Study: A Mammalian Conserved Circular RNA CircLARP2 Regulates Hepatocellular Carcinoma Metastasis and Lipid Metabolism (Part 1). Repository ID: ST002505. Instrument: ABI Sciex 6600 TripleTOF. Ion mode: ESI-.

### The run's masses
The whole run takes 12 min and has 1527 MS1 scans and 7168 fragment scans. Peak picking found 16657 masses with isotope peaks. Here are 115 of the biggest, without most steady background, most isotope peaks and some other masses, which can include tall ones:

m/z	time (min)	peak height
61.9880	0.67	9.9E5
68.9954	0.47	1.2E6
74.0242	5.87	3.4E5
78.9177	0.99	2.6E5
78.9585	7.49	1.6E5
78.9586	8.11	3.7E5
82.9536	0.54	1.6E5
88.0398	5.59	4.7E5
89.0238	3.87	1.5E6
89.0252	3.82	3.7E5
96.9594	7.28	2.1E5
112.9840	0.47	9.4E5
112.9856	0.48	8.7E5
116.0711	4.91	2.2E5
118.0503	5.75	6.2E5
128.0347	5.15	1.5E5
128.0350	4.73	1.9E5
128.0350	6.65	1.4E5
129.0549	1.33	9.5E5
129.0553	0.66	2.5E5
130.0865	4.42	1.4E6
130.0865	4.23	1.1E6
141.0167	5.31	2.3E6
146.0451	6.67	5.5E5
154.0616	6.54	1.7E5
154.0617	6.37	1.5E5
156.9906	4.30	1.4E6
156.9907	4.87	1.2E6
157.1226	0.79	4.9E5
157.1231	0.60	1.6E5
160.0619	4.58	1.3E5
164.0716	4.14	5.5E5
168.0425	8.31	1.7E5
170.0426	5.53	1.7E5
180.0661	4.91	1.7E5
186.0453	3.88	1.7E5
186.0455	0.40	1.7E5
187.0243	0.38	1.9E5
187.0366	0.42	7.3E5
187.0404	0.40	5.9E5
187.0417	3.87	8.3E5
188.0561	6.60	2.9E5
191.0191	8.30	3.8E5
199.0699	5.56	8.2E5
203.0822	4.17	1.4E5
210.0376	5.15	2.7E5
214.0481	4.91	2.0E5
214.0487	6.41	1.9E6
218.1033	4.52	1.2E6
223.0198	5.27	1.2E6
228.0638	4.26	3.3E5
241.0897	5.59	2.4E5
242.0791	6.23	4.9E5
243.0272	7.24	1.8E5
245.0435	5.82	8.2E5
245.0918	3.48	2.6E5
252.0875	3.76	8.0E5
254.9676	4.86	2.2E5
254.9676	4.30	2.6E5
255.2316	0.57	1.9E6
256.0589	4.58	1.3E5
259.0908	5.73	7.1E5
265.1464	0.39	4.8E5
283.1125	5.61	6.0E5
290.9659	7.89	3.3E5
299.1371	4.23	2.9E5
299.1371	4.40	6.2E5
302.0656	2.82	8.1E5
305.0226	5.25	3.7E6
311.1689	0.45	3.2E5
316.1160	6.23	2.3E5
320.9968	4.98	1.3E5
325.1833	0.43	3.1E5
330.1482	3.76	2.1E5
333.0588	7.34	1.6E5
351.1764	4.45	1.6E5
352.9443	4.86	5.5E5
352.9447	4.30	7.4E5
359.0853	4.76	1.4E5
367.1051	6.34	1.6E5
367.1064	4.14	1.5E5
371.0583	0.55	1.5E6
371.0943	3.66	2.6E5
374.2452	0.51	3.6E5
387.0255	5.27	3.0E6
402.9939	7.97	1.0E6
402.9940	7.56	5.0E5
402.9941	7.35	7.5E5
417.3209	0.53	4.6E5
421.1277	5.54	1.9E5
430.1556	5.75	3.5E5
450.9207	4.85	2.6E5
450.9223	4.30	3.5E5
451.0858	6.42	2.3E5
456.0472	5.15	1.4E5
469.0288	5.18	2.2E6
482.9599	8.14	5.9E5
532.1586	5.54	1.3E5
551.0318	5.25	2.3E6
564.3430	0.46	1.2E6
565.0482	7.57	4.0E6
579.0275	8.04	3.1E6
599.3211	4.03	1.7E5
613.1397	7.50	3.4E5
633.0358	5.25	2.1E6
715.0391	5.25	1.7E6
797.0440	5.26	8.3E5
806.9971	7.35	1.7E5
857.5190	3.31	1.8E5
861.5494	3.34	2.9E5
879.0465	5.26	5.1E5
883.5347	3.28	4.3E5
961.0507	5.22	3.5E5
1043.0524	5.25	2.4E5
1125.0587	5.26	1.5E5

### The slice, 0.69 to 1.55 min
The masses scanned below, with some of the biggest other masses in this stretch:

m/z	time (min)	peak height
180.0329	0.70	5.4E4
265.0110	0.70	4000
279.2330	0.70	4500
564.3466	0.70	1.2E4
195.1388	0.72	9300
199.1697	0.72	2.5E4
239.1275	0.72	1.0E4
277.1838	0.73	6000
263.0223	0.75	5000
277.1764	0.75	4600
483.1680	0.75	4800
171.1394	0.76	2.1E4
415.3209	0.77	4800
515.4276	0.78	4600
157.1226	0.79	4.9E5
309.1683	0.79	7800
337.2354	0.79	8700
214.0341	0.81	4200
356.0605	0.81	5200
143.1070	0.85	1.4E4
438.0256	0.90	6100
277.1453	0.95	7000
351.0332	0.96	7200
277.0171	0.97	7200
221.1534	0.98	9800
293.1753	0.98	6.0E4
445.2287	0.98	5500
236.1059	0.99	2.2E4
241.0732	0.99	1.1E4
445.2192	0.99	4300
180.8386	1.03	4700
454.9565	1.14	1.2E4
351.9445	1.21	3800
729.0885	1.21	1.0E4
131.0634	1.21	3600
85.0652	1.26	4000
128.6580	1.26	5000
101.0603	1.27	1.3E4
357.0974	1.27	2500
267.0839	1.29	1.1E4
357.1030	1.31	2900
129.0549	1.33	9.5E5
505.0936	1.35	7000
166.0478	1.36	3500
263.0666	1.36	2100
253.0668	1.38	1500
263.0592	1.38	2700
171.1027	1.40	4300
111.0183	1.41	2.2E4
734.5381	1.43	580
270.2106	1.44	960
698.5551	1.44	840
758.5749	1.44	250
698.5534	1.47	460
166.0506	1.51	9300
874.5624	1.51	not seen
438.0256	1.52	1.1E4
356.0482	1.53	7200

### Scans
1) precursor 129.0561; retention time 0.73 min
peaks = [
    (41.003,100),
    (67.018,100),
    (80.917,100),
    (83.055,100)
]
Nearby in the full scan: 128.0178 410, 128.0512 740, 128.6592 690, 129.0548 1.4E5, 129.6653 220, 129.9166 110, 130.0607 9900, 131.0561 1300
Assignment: Ion formula probably C6H9O3-. (p = 0.89).
Annotated peaks:
  41.003 = C2HO- (C4H8O2 lost)
  67.018 = C4H3O- (C2H6O2 lost)

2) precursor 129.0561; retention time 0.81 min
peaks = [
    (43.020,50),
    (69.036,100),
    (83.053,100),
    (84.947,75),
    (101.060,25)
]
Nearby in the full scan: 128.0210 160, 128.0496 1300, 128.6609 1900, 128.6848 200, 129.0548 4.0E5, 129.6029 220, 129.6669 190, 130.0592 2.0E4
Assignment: The ion is C6H9O3-.

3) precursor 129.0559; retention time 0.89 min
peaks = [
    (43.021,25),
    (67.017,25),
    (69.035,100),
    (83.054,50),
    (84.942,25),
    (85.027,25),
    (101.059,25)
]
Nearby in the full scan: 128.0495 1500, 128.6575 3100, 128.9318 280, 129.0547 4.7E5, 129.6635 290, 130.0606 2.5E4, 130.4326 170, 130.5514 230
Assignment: The ion is C6H9O3-.

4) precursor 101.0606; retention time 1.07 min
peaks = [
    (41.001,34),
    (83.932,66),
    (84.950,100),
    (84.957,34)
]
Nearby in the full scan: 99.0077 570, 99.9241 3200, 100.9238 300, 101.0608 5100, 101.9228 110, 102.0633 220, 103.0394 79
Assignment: This mass peaks at the same time as that of scan 2, which has this ion among its fragments, so it may be a piece formed before the scan. From this scan alone: Ion formula probably C5H9O2-. Much of the strong signal is not assigned to this ion.

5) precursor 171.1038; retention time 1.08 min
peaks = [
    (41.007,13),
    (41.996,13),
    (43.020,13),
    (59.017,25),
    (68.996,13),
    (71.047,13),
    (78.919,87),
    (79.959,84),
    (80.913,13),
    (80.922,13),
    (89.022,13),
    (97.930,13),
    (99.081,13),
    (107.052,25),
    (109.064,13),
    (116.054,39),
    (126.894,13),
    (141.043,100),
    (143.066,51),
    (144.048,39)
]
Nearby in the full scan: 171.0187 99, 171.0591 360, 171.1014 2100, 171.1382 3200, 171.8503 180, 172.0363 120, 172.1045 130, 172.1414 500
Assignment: The ion is C9H15O3-. This scan alone may not settle the call. Much of the strong signal is not assigned to this ion. The spectrum may be mixed.

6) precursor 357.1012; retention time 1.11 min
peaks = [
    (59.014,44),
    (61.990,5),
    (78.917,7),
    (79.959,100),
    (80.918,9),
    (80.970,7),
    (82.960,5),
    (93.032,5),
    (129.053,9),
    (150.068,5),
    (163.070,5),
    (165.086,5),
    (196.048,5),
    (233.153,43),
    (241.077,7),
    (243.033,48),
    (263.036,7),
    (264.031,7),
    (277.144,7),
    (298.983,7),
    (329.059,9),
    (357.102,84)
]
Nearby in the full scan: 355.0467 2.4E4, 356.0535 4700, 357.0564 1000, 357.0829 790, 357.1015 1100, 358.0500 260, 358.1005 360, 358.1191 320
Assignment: The ion is C16H21O7S-. This scan alone may not settle the call. (p = 0.96) The spectrum may be mixed.
Annotated peaks:
  59.014 = C2H3O2-
  233.153 = C15H21O2- (CO5S lost)
  241.077 = C8H17O6S- (C8H4O lost)
  243.033 = C10H11O5S- (C6H10O2 lost)
  263.036 = C13H11O4S-
  277.144 = C16H21O4- (SO3 lost)
  357.102 = precursor

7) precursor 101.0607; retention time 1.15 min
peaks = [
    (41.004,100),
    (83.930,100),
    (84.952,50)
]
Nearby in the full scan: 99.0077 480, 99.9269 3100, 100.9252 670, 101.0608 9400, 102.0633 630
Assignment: This mass peaks at the same time as that of scan 2, which has this ion among its fragments, so it may be a piece formed before the scan. Going by this scan only: Ion formula probably C5H9O2-. This scan alone may not settle the call.

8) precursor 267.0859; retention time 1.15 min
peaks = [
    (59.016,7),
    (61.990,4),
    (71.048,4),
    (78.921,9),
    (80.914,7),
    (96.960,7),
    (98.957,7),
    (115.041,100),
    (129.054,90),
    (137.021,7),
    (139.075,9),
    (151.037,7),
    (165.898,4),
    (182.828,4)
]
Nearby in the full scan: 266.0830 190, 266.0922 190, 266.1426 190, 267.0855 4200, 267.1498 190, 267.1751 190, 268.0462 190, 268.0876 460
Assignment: Not annotated.

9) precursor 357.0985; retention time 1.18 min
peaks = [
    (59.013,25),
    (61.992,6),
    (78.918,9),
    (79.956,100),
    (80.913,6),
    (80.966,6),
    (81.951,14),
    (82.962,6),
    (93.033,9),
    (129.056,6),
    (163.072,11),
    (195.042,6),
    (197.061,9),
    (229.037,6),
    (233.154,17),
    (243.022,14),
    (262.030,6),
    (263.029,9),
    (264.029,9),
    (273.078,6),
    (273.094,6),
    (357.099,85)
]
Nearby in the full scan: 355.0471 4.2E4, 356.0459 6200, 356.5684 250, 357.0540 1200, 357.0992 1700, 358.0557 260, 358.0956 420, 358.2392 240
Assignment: Ion formula probably C19H17O7-. The spectrum may be mixed.

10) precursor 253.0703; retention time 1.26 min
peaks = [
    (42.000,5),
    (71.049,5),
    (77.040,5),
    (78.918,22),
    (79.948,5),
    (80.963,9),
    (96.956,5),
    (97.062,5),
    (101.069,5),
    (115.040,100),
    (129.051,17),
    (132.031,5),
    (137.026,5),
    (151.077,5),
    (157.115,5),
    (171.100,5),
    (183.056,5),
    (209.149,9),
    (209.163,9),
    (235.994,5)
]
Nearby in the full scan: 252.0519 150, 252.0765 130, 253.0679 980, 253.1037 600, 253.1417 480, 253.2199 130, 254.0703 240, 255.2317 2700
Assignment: Likely formula C8H12O2 ([M+CF3COO]-, ion C10H12F3O4-). This ion alone may not settle the call. (p = 0.83) The spectrum may be mixed.
Annotated peaks:
  115.040 = C5H7O3- (C5H5F3O lost)
  129.051 = C7H7F2- (C3H5FO4 lost)
  137.026 = C4H6FO4- (C6H6F2 lost)

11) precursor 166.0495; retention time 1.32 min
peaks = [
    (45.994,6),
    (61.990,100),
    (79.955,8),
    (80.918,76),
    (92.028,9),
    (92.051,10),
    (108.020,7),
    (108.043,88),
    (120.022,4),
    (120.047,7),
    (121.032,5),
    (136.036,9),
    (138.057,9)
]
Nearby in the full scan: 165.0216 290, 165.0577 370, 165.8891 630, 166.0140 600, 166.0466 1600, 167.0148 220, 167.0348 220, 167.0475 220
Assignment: Ion formula probably C8H8NO3-. This scan alone may not settle the call. Much of the strong signal is not assigned to this ion.

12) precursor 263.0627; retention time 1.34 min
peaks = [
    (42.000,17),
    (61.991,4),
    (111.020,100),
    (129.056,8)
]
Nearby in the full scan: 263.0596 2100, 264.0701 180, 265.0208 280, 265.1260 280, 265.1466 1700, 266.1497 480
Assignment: Candidate ion formulas, none certain: C7H11N4O7- 0.15.

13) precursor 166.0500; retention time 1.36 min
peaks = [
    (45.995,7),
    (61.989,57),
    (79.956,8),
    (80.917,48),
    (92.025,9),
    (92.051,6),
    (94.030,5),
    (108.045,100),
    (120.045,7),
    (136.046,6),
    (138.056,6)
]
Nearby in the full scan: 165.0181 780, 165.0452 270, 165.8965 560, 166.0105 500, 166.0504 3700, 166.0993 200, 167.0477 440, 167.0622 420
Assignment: The ion is C8H8NO3-. (p = 1.00). Class: Pyridines and derivatives.
Annotated peaks:
  92.051 = C6H6N- (C2H2O3 lost)
  94.030 = C5H4NO- (C3H4O2 lost)
  108.045 = C6H6NO- (C2H2O2 lost)
  120.045 = C7H6NO- (CH2O2 lost)
  138.056 = C7H8NO2- (CO lost)

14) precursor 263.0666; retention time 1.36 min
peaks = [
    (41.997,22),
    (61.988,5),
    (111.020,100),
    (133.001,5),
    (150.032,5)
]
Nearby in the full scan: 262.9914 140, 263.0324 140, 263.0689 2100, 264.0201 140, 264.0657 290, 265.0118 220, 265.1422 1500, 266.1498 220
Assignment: Candidate ion formulas, none certain: C12H11N2O5- 0.65. The first would be C12H12N2O5 as [M-H]-. Assuming C12H11N2O5-: assigned ions: 111.020 C4H3N2O2-, 41.997 CNO-.

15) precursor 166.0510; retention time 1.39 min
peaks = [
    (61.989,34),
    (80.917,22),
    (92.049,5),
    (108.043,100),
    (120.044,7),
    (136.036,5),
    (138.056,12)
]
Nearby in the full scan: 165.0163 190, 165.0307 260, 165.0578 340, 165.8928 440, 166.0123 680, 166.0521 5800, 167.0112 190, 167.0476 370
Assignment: The ion is C8H8NO3-. This scan alone may not settle the call. Much of the strong signal is not assigned to this ion.

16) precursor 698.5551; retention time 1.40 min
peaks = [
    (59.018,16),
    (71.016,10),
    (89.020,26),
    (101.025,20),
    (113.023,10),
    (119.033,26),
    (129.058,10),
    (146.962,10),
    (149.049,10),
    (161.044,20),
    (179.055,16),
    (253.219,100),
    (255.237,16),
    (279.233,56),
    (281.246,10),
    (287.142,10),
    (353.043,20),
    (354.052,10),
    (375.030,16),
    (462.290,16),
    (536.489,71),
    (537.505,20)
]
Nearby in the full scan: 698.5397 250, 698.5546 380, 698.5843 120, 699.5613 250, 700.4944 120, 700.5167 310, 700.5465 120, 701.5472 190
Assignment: A weak lead: HexCer 34:1;O2, C40H77NO8, [M-H]-. (p = 0.58).
Annotated peaks:
  101.025 = C4H5O3-
  113.023 = C5H5O3-
  161.044 = C6H9O5-
  179.055 = C6H11O6-
  253.219 = C16H29O2-
  279.233 = C18H31O2-
  281.246 = C18H33O2-
  287.142 = C21H19O-
  537.505 = C38H65O-

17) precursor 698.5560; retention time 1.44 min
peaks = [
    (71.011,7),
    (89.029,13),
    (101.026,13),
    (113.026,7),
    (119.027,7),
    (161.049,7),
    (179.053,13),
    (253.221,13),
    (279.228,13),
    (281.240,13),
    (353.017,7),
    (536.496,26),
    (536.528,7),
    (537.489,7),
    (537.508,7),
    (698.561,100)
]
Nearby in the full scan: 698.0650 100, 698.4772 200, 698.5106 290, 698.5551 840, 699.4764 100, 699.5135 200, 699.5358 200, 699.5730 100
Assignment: Likely formula C40H77NO8 ([M-H]-, ion C40H76NO8-).

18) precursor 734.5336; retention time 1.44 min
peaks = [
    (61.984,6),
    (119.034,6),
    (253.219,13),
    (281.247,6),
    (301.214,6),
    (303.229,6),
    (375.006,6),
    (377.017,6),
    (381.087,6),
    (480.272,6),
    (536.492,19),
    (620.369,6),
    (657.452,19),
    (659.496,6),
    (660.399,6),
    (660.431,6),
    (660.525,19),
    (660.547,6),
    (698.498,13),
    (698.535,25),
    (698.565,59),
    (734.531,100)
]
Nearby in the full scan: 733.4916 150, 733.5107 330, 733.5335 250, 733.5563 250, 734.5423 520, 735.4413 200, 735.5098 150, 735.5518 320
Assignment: Ion formula probably C39H77NO9P-.

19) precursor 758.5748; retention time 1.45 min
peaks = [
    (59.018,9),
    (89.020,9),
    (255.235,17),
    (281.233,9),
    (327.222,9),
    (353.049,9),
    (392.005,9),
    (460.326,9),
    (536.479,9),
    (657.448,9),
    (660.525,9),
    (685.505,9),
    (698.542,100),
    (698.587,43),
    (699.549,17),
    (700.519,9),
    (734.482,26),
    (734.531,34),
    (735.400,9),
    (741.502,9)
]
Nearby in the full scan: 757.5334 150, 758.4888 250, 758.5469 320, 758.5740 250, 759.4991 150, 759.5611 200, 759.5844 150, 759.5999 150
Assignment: Ion formula probably C42H80NO10-. This scan alone may not settle the call. Much of the strong signal is not assigned to this ion. The spectrum may be mixed.

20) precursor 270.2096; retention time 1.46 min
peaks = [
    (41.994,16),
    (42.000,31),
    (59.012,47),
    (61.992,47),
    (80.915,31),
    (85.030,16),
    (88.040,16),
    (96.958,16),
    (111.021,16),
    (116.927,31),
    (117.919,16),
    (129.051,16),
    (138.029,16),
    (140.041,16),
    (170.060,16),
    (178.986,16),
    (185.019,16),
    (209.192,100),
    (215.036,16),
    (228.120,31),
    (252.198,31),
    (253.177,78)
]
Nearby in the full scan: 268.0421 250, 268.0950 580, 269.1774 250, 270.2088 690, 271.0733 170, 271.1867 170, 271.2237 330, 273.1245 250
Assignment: Ion formula probably C15H28NO3-. This scan alone may not settle the call. Much of the strong signal is not assigned to this ion.

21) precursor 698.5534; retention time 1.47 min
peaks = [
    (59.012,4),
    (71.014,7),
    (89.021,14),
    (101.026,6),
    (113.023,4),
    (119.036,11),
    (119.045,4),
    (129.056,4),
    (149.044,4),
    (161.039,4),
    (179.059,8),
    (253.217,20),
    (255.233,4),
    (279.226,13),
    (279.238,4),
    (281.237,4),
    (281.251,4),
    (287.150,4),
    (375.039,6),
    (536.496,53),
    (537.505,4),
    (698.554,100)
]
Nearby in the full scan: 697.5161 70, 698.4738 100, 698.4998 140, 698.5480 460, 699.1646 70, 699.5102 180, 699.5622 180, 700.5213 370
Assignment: A weak lead: HexCer 34:1;O2, C40H77NO8, [M-H]-. This scan alone may not settle the call. (p = 0.69).
Annotated peaks:
  71.014 = C3H3O2-
  113.023 = C5H5O3-
  119.036 = C4H7O4-
  129.056 = C6H9O3-
  149.044 = C5H9O5-
  253.217 = C16H29O2-
  255.233 = C16H31O2-
  287.150 = C14H23O6-
  537.505 = C38H65O-
  698.554 = precursor

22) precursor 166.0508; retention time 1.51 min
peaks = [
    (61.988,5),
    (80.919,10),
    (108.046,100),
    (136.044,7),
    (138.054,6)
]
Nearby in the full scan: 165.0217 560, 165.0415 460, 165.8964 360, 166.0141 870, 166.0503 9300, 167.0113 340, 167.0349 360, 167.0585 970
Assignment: The ion is C8H8NO3-. (p = 1.00). Class: Pyridines and derivatives.
Annotated peaks:
  108.046 = C6H6NO- (C2H2O2 lost)

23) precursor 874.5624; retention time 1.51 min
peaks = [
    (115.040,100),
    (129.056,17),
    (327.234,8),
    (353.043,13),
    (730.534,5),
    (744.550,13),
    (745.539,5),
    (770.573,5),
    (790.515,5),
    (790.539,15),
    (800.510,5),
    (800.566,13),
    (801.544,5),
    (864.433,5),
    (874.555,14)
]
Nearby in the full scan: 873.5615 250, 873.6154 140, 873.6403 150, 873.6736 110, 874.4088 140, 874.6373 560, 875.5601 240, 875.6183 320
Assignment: Ion formula probably C49H81NO10P-. (p = 0.59).
Annotated peaks:
  115.040 = C5H7O3-
  129.056 = C6H9O3-
  327.234 = C22H31O2-
  790.515 = C48H73NO6P-
  790.539 = C45H77NO8P- (C4H4O2 lost)
  874.555 = precursor

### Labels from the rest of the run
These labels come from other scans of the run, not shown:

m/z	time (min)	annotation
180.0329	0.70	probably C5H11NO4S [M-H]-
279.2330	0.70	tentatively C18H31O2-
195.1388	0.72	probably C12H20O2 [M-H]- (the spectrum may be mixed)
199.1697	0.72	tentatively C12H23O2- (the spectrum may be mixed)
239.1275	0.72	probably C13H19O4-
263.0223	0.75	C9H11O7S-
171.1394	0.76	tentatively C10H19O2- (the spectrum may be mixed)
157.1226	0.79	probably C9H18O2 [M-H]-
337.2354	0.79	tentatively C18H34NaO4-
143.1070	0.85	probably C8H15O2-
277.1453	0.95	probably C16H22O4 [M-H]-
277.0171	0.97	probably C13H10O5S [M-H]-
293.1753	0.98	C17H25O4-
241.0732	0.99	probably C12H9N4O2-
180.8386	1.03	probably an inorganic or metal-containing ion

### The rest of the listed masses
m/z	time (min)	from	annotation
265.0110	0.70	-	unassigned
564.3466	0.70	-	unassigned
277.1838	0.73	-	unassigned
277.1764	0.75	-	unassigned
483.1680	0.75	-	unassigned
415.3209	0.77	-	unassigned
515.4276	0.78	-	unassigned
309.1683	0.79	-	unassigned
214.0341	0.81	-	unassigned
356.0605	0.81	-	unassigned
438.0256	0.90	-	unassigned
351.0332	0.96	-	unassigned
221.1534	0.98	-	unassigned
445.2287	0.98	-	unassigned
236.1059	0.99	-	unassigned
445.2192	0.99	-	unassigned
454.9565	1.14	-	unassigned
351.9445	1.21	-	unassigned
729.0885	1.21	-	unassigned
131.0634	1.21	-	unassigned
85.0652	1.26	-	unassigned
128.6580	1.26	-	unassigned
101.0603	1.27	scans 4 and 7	tentatively C5H9O2- (the spectrum may be mixed)
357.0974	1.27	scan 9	tentatively C19H17O7- (the spectrum may be mixed)
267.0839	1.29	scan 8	unassigned
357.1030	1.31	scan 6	probably C16H21O7S- (the spectrum may be mixed)
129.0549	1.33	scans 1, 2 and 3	tentatively C6H9O3-
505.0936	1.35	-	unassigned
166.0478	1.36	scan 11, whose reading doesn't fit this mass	unassigned
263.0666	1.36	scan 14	unassigned
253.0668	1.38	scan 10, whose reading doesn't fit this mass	unassigned
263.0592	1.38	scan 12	unassigned
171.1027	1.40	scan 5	probably C9H15O3- (the spectrum may be mixed)
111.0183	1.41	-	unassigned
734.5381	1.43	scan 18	tentatively C39H77NO9P-
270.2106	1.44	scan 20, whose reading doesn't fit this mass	unassigned
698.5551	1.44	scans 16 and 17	tentatively HexCer 34:1;O2, C40H77NO8 [M-H]-
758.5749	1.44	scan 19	tentatively C42H80NO10- (the spectrum may be mixed)
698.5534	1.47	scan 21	tentatively HexCer 34:1;O2, C40H77NO8 [M-H]-
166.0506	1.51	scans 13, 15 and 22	C8H8NO3-
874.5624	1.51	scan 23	tentatively C49H81NO10P- (not in the survey scan, so doubtful)
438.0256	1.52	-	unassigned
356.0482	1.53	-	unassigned